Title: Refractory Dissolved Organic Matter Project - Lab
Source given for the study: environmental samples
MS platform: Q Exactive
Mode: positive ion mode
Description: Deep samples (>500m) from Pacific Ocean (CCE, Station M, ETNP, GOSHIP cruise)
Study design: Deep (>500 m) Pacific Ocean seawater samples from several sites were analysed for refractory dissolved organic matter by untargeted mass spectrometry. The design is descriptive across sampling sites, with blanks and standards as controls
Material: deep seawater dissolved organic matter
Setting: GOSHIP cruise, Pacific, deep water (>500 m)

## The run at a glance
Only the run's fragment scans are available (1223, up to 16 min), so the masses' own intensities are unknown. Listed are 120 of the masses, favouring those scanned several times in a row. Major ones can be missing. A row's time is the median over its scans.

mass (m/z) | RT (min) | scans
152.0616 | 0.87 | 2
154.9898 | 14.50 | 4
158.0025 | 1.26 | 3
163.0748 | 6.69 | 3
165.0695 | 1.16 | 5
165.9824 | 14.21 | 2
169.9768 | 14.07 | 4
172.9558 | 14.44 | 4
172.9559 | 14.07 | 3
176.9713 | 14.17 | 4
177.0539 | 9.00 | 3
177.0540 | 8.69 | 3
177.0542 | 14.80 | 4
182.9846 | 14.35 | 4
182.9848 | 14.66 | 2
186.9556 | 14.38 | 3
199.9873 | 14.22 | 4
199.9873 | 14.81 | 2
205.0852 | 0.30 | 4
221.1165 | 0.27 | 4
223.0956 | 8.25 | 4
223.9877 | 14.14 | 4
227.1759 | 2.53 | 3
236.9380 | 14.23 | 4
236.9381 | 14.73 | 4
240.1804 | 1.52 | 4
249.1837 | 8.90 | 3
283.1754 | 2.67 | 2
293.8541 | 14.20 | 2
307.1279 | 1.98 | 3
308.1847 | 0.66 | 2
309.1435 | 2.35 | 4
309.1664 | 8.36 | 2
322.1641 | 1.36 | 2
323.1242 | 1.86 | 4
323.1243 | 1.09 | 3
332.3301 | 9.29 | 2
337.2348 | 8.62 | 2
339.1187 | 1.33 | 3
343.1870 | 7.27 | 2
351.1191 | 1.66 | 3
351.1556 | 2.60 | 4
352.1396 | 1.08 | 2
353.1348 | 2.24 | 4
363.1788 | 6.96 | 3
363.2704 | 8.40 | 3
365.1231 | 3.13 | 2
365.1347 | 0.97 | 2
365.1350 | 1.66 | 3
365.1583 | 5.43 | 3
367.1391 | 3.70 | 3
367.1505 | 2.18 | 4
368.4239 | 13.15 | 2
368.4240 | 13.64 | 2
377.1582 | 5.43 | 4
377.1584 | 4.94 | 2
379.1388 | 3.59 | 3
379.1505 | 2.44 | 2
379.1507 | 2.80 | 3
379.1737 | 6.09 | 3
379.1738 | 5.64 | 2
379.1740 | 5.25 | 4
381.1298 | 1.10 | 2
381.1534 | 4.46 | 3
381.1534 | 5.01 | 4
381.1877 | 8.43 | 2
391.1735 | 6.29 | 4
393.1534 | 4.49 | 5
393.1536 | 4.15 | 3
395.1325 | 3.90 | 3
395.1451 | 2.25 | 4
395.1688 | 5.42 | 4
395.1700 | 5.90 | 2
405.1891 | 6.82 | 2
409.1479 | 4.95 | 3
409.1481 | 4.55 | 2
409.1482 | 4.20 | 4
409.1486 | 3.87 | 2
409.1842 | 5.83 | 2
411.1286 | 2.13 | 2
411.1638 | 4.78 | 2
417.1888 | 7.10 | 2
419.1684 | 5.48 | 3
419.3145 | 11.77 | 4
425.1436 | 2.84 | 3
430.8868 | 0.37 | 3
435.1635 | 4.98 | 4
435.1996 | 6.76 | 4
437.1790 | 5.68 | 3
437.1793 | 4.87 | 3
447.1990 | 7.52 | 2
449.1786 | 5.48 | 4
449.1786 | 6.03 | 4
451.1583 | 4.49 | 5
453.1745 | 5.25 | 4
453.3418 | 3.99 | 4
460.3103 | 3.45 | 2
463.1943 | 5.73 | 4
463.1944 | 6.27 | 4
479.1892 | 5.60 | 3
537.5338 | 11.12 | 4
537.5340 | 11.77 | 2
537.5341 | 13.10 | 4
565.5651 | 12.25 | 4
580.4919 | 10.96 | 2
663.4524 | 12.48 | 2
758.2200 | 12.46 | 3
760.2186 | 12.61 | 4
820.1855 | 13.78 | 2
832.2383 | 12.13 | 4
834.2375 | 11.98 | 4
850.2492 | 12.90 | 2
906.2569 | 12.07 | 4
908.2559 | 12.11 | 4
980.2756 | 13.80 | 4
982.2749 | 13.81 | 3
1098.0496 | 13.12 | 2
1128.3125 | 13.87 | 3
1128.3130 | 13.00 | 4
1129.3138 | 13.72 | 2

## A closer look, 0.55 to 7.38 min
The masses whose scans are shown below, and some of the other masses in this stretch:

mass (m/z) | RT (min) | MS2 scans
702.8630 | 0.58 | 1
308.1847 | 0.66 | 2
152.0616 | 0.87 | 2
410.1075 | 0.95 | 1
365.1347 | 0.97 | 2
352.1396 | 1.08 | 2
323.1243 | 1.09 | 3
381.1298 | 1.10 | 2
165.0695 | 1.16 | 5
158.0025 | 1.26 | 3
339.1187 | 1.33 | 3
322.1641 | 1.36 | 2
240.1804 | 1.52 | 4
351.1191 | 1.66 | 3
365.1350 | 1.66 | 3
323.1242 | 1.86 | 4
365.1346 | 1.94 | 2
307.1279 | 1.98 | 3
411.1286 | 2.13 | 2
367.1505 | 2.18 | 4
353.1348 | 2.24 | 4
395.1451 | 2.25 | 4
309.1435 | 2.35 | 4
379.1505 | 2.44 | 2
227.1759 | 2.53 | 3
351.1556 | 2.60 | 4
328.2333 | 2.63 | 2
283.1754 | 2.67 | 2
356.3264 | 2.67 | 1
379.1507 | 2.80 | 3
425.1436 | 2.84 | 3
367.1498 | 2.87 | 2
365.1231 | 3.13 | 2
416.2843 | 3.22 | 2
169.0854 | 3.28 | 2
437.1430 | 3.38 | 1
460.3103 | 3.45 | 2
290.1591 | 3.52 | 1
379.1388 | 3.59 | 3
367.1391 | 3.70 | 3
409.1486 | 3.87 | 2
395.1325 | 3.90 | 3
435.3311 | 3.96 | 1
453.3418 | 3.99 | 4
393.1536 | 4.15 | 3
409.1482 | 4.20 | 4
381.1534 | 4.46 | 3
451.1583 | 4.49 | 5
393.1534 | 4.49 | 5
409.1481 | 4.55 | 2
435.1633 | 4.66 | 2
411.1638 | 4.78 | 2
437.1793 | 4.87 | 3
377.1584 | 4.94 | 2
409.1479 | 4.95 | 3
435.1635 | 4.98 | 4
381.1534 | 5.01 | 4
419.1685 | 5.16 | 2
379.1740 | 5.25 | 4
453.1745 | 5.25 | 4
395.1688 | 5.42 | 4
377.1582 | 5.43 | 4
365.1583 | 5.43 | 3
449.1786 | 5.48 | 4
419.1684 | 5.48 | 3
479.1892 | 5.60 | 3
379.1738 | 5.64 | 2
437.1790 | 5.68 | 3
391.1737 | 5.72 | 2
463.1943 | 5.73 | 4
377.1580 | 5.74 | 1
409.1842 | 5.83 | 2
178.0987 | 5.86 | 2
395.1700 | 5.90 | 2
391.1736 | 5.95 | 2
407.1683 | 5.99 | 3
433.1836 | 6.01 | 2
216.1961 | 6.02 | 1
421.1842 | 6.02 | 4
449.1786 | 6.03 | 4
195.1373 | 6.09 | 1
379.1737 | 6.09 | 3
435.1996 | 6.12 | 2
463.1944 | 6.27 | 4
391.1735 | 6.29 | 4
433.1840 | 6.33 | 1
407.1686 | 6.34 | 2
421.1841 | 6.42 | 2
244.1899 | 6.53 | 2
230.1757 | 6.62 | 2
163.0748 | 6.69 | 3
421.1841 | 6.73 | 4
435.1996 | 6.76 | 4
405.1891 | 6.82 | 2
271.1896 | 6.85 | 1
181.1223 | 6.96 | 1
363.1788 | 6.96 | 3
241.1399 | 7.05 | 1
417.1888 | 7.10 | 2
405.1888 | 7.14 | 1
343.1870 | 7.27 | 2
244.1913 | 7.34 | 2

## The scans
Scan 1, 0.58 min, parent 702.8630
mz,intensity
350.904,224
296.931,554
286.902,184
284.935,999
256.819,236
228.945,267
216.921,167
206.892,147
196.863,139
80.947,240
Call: Formula candidates: C14H15BrCl2N2NaO20+ 0.71. Top candidate: [M+Na]+ of C14H15BrCl2N2O20.

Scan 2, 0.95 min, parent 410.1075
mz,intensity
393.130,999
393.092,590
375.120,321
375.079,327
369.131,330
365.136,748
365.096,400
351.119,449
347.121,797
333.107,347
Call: Unknown.

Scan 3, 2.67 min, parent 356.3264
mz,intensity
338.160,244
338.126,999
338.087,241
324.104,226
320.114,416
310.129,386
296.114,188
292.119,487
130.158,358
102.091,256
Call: Fragments with one fitting formula: 130.158 C8H20N+, 102.091 C5H12NO+.

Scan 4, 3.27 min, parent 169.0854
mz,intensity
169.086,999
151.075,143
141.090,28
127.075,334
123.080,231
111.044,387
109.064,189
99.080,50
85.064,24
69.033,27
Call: Ion C9H13O3+, likely [M+H]+ of C9H12O3; structure open.
Ranked candidates for C9H12O3 [M+H]+: 0.11 3-methyl-2-(3-oxobutyl)-2H-furan-5-one, CC(=O)CCC1OC(=O)C=C1C; 0.04 3,5-dimethyl-5-(2-oxopropyl)furan-2-one, CC(=O)CC1(C)C=C(C)C(=O)O1; 0.03 8-oxaspiro[4.5]decane-7,9-dione, O=C1CC2(CCCC2)CC(=O)O1; 0.82 other
Annotated peaks: 169.086 C9H13O3+ precursor; 151.075 C9H11O2+ (loss of H2O); 141.090 C8H13O2+ (loss of CO); 127.075 C7H11O2+ (loss of C2H2O); 123.080 C8H11O+ (loss of CH2O2); 111.044 C6H7O2+ (loss of C3H6O); 109.064 C7H9O+ (loss of C2H4O2); 99.080 C6H11O+ (loss of C3H2O2); 85.064 C5H9O+ (loss of C4H4O2); 69.033 C4H5O+

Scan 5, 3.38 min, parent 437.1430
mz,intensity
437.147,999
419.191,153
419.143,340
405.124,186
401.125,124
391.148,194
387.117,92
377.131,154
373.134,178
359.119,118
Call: Ion formula probably C21H25O10+. A better scan would help confirm this.

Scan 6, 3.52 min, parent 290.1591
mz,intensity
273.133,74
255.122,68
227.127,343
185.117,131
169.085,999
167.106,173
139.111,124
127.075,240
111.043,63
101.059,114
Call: The ion is C13H24NO6+.
Annotated peaks: 273.133 C13H21O6+ (loss of NH3); 255.122 C13H19O5+ (loss of H2O + NH3); 227.127 C12H19O4+ (loss of CH5NO2); 185.117 C10H17O3+; 169.085 C9H13O3+; 167.106 C10H15O2+; 139.111 C9H15O+; 127.075 C7H11O2+; 111.043 C6H7O2+; 101.059 C5H9O2+

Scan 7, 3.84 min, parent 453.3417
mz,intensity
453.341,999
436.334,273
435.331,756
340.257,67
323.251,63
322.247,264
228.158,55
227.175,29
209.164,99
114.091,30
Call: [M+H]+ of C24H44N4O4; best candidate, uncertain: O=C1CCCCCNC(=O)CCCCCNC(=O)CCCCCNC(=O)CCCCCN1.
Ranked candidates for C24H44N4O4 [M+H]+: 0.65 O=C1CCCCCNC(=O)CCCCCNC(=O)CCCCCNC(=O)CCCCCN1; 0.35 other
Annotated peaks: 453.341 C24H45N4O4+ precursor; 435.331 C24H43N4O3+ (loss of H2O); 340.257 C18H34N3O3+; 322.247 C18H32N3O2+; 228.158 C12H22NO3+; 209.164 C12H21N2O+

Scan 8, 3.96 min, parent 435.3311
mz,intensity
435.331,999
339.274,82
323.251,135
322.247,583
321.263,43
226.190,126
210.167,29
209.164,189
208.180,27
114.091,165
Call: Appears at about the same time as scan 7, and the two masses fit one molecule, C24H44N4O4, as [M+H]+ there and [M+H-H2O]+ here. So this ion is probably C24H43N4O3+.
Annotated peaks: 435.331 C24H43N4O3+ precursor; 339.274 C18H35N4O2+ (loss of C6H8O); 322.247 C18H32N3O2+; 321.263 C18H33N4O+; 226.190 C12H24N3O+; 209.164 C12H21N2O+; 208.180 C12H22N3+; 114.091 C6H12NO+

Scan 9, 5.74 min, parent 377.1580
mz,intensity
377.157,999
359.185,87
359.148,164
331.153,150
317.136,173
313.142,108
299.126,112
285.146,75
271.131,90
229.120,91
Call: The ion is C20H25O7+.
Annotated peaks: 377.157 C20H25O7+ precursor; 359.148 C20H23O6+ (loss of H2O); 331.153 C19H23O5+ (loss of CH2O2); 317.136 C18H21O5+ (loss of C2H4O2); 313.142 C19H21O4+ (loss of CH2O2 + H2O); 299.126 C18H19O4+ (loss of C2H6O3); 285.146 C18H21O3+ (loss of C2H4O4); 271.131 C17H19O3+

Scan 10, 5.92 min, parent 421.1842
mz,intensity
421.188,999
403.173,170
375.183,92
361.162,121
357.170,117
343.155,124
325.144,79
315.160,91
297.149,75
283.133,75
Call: Precursor loses H2O to 403.173, C2H4O2 to 361.162.

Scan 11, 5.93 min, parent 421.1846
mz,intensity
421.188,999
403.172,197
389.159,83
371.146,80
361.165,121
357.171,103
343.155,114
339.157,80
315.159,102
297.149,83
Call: Precursor loses H2O to 403.172.

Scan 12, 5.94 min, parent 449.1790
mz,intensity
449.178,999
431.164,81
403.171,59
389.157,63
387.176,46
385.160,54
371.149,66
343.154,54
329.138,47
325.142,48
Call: The ion is C23H29O9+. A better scan would help confirm this.

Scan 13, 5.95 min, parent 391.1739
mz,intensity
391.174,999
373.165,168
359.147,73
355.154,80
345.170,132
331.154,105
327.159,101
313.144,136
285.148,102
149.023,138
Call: The ion is C21H27O7+. A better scan would help confirm this.

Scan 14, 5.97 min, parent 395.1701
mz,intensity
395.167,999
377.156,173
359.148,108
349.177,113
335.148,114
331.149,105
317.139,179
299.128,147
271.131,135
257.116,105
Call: Ion formula probably C20H27O8+. A better scan would help confirm this.

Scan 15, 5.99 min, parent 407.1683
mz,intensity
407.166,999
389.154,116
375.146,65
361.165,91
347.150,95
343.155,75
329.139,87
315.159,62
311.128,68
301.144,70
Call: The ion is C21H27O8+. A better scan would help confirm this.

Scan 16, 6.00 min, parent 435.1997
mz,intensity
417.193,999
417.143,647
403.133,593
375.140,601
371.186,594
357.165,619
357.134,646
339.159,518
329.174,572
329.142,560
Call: Ion formula probably C23H31O8+.

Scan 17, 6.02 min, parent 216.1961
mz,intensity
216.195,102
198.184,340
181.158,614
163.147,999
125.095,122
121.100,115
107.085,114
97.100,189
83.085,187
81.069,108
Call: The ion is C12H26NO2+.
Annotated peaks: 216.195 C12H26NO2+ precursor; 198.184 C12H24NO+ (loss of H2O); 181.158 C12H21O+ (loss of H2O + NH3); 163.147 C12H19+ (loss of 2 H2O + NH3); 121.100 C9H13+; 107.085 C8H11+; 97.100 C7H13+; 83.085 C6H11+; 81.069 C6H9+

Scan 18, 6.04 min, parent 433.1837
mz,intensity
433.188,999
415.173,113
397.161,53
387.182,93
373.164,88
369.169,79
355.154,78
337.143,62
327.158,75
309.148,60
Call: Precursor loses H2O to 415.173, 2 H2O to 397.161.

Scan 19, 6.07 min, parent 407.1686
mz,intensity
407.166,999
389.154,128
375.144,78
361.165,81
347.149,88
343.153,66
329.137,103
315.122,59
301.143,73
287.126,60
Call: Ion C21H27O8+, likely [M+H]+ of C21H26O8; structure open.
Annotated peaks: 407.166 C21H27O8+ precursor; 343.153 C20H23O5+ (loss of CH2O2 + H2O); 329.137 C19H21O5+ (loss of C2H6O3); 315.122 C18H19O5+ (loss of C3H8O3); 301.143 C18H21O4+; 287.126 C17H19O4+

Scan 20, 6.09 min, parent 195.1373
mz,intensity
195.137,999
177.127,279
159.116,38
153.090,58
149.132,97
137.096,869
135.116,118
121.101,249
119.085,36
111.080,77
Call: The ion is C12H19O2+.
Annotated peaks: 195.137 C12H19O2+ precursor; 177.127 C12H17O+ (loss of H2O); 159.116 C12H15+ (loss of 2 H2O); 153.090 C9H13O2+ (loss of C3H6); 149.132 C11H17+ (loss of CH2O2); 137.096 C9H13O+ (loss of C3H6O); 135.116 C10H15+ (loss of C2H4O2); 121.101 C9H13+ (loss of C3H6O2); 119.085 C9H11+ (loss of C3H8O2); 111.080 C7H11O+ (loss of C5H8O)

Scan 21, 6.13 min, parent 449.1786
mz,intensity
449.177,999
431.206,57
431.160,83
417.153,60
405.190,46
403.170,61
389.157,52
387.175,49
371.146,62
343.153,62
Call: The ion is C23H29O9+. A better scan would help confirm this.
Annotated peaks: 449.177 C23H29O9+ precursor; 417.153 C22H25O8+ (loss of CH4O); 405.190 C22H29O7+ (loss of CO2); 389.157 C21H25O7+ (loss of C2H4O2); 371.146 C21H23O6+ (loss of C2H6O3); 343.153 C20H23O5+

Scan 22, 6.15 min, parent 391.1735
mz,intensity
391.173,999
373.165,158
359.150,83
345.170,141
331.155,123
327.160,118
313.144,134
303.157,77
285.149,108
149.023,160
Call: The ion is C21H27O7+. A better scan would help confirm this.

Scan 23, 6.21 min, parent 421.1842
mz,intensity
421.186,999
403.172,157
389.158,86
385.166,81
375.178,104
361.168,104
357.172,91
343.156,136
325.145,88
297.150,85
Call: Precursor loses H2O to 403.172, CH4O to 389.158, CH2O2 to 375.178.

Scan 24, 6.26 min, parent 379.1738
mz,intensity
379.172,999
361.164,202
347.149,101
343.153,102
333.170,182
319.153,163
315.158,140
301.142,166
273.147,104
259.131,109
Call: Ion C20H27O7+, likely [M+H]+ of C20H26O7; structure open.
Annotated peaks: 379.172 C20H27O7+ precursor; 361.164 C20H25O6+ (loss of H2O); 343.153 C20H23O5+ (loss of 2 H2O); 319.153 C18H23O5+ (loss of C2H4O2); 315.158 C19H23O4+ (loss of CH2O2 + H2O); 301.142 C18H21O4+ (loss of C2H6O3); 273.147 C17H21O3+; 259.131 C16H19O3+

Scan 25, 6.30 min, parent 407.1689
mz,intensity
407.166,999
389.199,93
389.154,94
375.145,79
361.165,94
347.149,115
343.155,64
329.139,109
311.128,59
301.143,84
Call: The ion is C21H27O8+. A better scan would help confirm this.

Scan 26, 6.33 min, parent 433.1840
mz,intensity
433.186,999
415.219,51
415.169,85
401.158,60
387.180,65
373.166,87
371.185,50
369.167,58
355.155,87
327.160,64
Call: The ion is C23H29O8+. A better scan would help confirm this.

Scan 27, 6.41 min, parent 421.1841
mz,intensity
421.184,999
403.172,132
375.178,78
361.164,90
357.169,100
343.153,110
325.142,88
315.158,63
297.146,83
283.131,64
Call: Ion C22H29O8+, likely [M+H]+ of C22H28O8; structure open.
Annotated peaks: 421.184 C22H29O8+ precursor; 403.172 C22H27O7+ (loss of H2O); 375.178 C21H27O6+ (loss of CH2O2); 361.164 C20H25O6+ (loss of C2H4O2); 343.153 C20H23O5+ (loss of C2H6O3); 325.142 C20H21O4+; 315.158 C19H23O4+; 297.146 C19H21O3+; 283.131 C18H19O3+

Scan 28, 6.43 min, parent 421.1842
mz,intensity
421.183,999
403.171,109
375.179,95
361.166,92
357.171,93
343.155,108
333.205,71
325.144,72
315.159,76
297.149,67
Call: The ion is C22H29O8+. A better scan would help confirm this.

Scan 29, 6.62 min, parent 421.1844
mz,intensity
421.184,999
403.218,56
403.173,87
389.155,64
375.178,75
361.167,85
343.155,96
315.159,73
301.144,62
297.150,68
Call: The ion is C22H29O8+. A better scan would help confirm this.

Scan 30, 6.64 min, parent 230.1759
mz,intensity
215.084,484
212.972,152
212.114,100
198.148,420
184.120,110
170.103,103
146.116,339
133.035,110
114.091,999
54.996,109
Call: Fragments with one fitting formula: 114.091 C6H12NO+.

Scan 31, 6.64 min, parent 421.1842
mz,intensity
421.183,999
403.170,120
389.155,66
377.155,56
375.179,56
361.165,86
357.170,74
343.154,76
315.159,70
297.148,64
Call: The ion is C22H29O8+. A better scan would help confirm this.

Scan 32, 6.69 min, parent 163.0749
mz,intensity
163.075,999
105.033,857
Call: Ion C10H11O2+, likely [M+H]+ of C10H10O2; structure open. A better scan would help confirm this.
Ranked candidates for C10H10O2 [M+H]+: 0.31 Allyl benzoate, C=CCOC(=O)c1ccccc1; 0.13 1-hexa-1,3,5-triynoxybutan-2-ol, C#CC#CC#COCC(O)CC; 0.13 Benzoylacetone, CC(=O)CC(=O)c1ccccc1; 0.43 other
Annotated peaks: 163.075 C10H11O2+ precursor; 105.033 C7H5O+ (loss of C3H6O)

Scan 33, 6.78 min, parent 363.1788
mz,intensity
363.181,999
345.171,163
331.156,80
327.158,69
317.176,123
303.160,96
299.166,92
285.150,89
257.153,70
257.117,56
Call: Precursor loses 2 H2O to 327.158.

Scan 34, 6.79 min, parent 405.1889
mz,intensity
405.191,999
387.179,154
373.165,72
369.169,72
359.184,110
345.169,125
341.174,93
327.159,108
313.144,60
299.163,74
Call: Ion C22H29O7+, likely [M+H]+ of C22H28O7; structure open. Likely class: Prenol lipids.
Annotated peaks: 405.191 C22H29O7+ precursor; 387.179 C22H27O6+ (loss of H2O); 369.169 C22H25O5+ (loss of 2 H2O); 359.184 C21H27O5+ (loss of CH2O2); 345.169 C20H25O5+ (loss of C2H4O2); 341.174 C21H25O4+ (loss of CH2O2 + H2O); 327.159 C20H23O4+ (loss of C2H6O3); 299.163 C19H23O3+

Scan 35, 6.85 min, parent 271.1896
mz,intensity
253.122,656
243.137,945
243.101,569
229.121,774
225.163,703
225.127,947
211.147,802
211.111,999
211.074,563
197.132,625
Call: The ion is C15H27O4+. A better scan would help confirm this.

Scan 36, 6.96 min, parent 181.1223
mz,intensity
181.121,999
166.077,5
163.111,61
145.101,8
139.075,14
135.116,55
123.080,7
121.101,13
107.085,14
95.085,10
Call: [M+H]+, C11H16O2, CC1(C)CCCC2(C)OC(=O)C=C12, Dihydroactinidiolide [level 2]. Compound class: Benzofurans.
Annotated peaks: 181.121 C11H17O2+ precursor; 163.111 C11H15O+ (loss of H2O); 145.101 C11H13+ (loss of 2 H2O); 139.075 C8H11O2+ (loss of C3H6); 135.116 C10H15+ (loss of CH2O2); 123.080 C8H11O+ (loss of C3H6O); 121.101 C9H13+ (loss of C2H4O2); 107.085 C8H11+ (loss of C3H6O2); 95.085 C7H11+ (loss of C4H6O2)

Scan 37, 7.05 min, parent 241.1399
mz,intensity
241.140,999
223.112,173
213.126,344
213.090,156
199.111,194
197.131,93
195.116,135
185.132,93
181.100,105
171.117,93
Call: No confident match or formula.

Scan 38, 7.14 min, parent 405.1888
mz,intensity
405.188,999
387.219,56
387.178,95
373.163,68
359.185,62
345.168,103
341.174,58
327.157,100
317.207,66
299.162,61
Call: The ion is C22H29O7+.
Annotated peaks: 405.188 C22H29O7+ precursor; 387.178 C22H27O6+ (loss of H2O); 373.163 C21H25O6+ (loss of CH4O); 359.185 C21H27O5+ (loss of CH2O2); 345.168 C20H25O5+ (loss of C2H4O2); 341.174 C21H25O4+ (loss of CH2O2 + H2O); 327.157 C20H23O4+ (loss of C2H6O3); 299.162 C19H23O3+

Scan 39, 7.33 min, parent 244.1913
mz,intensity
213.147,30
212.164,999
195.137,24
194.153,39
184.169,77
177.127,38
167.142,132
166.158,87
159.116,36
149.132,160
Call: Ion C13H26NO3+, likely [M+H]+ of C13H25NO3; structure open. Likely class: Fatty Acyls.
Annotated peaks: 212.164 C12H22NO2+ (loss of CH4O); 184.169 C11H22NO+ (loss of C2H4O2); 167.142 C11H19O+ (loss of C2H7NO2); 166.158 C11H20N+ (loss of C2H6O3); 149.132 C11H17+

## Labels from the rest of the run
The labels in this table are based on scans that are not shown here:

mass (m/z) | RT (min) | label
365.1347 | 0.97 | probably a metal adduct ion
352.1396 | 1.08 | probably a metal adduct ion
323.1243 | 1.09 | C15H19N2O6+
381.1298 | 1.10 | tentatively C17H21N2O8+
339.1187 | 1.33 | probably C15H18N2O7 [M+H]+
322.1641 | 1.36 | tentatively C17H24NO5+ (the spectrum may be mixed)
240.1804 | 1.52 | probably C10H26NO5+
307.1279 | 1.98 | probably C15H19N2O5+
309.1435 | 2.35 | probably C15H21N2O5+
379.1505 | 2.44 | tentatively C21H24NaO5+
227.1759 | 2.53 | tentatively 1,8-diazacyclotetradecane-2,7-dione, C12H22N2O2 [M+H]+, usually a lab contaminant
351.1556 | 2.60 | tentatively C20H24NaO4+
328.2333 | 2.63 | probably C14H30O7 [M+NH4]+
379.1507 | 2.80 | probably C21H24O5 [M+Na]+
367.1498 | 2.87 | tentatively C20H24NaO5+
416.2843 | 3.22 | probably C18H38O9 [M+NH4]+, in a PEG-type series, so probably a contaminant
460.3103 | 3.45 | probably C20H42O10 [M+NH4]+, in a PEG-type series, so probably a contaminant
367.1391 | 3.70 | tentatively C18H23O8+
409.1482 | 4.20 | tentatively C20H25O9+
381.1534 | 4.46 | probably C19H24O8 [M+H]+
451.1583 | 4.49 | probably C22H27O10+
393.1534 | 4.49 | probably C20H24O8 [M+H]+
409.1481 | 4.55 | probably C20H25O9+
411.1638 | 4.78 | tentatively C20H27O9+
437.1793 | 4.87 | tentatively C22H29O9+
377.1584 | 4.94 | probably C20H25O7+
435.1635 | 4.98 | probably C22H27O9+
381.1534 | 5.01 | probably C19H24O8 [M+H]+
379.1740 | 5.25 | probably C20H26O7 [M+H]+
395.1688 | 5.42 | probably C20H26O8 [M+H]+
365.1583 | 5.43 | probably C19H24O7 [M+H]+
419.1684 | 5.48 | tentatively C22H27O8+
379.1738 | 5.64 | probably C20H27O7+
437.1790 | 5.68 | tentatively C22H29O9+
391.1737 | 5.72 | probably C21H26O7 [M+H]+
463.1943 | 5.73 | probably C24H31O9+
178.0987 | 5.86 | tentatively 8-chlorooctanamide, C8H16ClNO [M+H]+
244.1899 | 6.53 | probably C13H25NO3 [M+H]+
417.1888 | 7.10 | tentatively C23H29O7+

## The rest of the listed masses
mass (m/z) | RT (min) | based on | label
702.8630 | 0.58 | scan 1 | not assigned
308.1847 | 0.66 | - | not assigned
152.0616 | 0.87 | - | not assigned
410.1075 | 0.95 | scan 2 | not assigned
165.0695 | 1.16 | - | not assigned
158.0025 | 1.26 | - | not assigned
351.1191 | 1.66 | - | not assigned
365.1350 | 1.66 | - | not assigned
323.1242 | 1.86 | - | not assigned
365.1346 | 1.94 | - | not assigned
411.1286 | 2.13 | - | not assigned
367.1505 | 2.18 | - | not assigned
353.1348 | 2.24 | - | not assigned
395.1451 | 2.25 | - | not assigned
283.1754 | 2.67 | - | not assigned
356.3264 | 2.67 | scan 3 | not assigned
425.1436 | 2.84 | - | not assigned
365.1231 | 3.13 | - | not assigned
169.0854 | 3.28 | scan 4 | probably C9H12O3 [M+H]+
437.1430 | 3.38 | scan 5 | tentatively C21H25O10+
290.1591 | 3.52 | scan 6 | C13H24NO6+
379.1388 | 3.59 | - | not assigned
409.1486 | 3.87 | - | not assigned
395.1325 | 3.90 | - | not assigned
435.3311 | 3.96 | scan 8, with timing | probably [M+H-H2O]+ of the molecule that gives 453.3418 (tentatively O=C1CCCCCNC(=O)CCCCCNC(=O)CCCCCNC(=O)CCCCCN1), usually a lab contaminant
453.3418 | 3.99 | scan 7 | tentatively O=C1CCCCCNC(=O)CCCCCNC(=O)CCCCCNC(=O)CCCCCN1, C24H44N4O4 [M+H]+, usually a lab contaminant
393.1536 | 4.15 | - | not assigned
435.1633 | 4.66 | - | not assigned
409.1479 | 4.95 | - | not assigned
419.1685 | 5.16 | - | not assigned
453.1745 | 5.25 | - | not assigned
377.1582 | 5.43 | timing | probably [M+H-H2O]+ of the molecule that gives 395.1688 (C20H26O8)
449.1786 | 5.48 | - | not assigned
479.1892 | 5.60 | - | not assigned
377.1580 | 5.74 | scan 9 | C20H25O7+
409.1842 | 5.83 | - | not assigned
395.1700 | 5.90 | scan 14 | tentatively C20H27O8+
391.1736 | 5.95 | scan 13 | probably C21H27O7+
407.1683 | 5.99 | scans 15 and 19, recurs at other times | probably C21H26O8 [M+H]+ (perhaps background, or a peak's tail)
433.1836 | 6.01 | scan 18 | not assigned
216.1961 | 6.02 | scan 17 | C12H26NO2+
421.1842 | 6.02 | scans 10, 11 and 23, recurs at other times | not assigned (perhaps background, or a peak's tail)
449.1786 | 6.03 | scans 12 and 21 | probably C23H29O9+
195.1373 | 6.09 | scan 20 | C12H19O2+
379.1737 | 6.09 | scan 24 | probably C20H26O7 [M+H]+
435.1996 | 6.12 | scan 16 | tentatively C23H31O8+
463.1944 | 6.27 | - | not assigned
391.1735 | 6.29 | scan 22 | probably C21H27O7+
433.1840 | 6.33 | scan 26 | probably C23H29O8+
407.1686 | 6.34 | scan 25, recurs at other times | probably C21H27O8+ (perhaps background, or a peak's tail)
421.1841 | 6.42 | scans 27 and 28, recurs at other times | probably C22H28O8 [M+H]+ (perhaps background, or a peak's tail)
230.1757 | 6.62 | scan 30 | not assigned
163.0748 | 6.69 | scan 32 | probably C10H10O2 [M+H]+
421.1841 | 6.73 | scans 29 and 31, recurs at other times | probably C22H29O8+ (perhaps background, or a peak's tail)
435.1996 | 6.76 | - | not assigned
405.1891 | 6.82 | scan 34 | probably C22H28O7 [M+H]+
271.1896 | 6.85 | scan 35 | probably C15H27O4+
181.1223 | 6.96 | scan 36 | putatively Dihydroactinidiolide, C11H16O2 [M+H]+
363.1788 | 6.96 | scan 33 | not assigned
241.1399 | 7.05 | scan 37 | not assigned
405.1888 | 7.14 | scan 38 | C22H29O7+
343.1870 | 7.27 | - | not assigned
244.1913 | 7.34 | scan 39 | probably C13H25NO3 [M+H]+

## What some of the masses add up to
- At 3.99 min, 2 masses probably come from one molecule, tentatively O=C1CCCCCNC(=O)CCCCCNC(=O)CCCCCNC(=O)CCCCCN1 (C24H44N4O4), usually a lab contaminant: 453.3418 [M+H]+ and 435.3311 [M+H-H2O]+.
- At 5.42 min, 2 masses probably come from one molecule, C20H26O8: 395.1688 [M+H]+ and 377.1582 [M+H-H2O]+.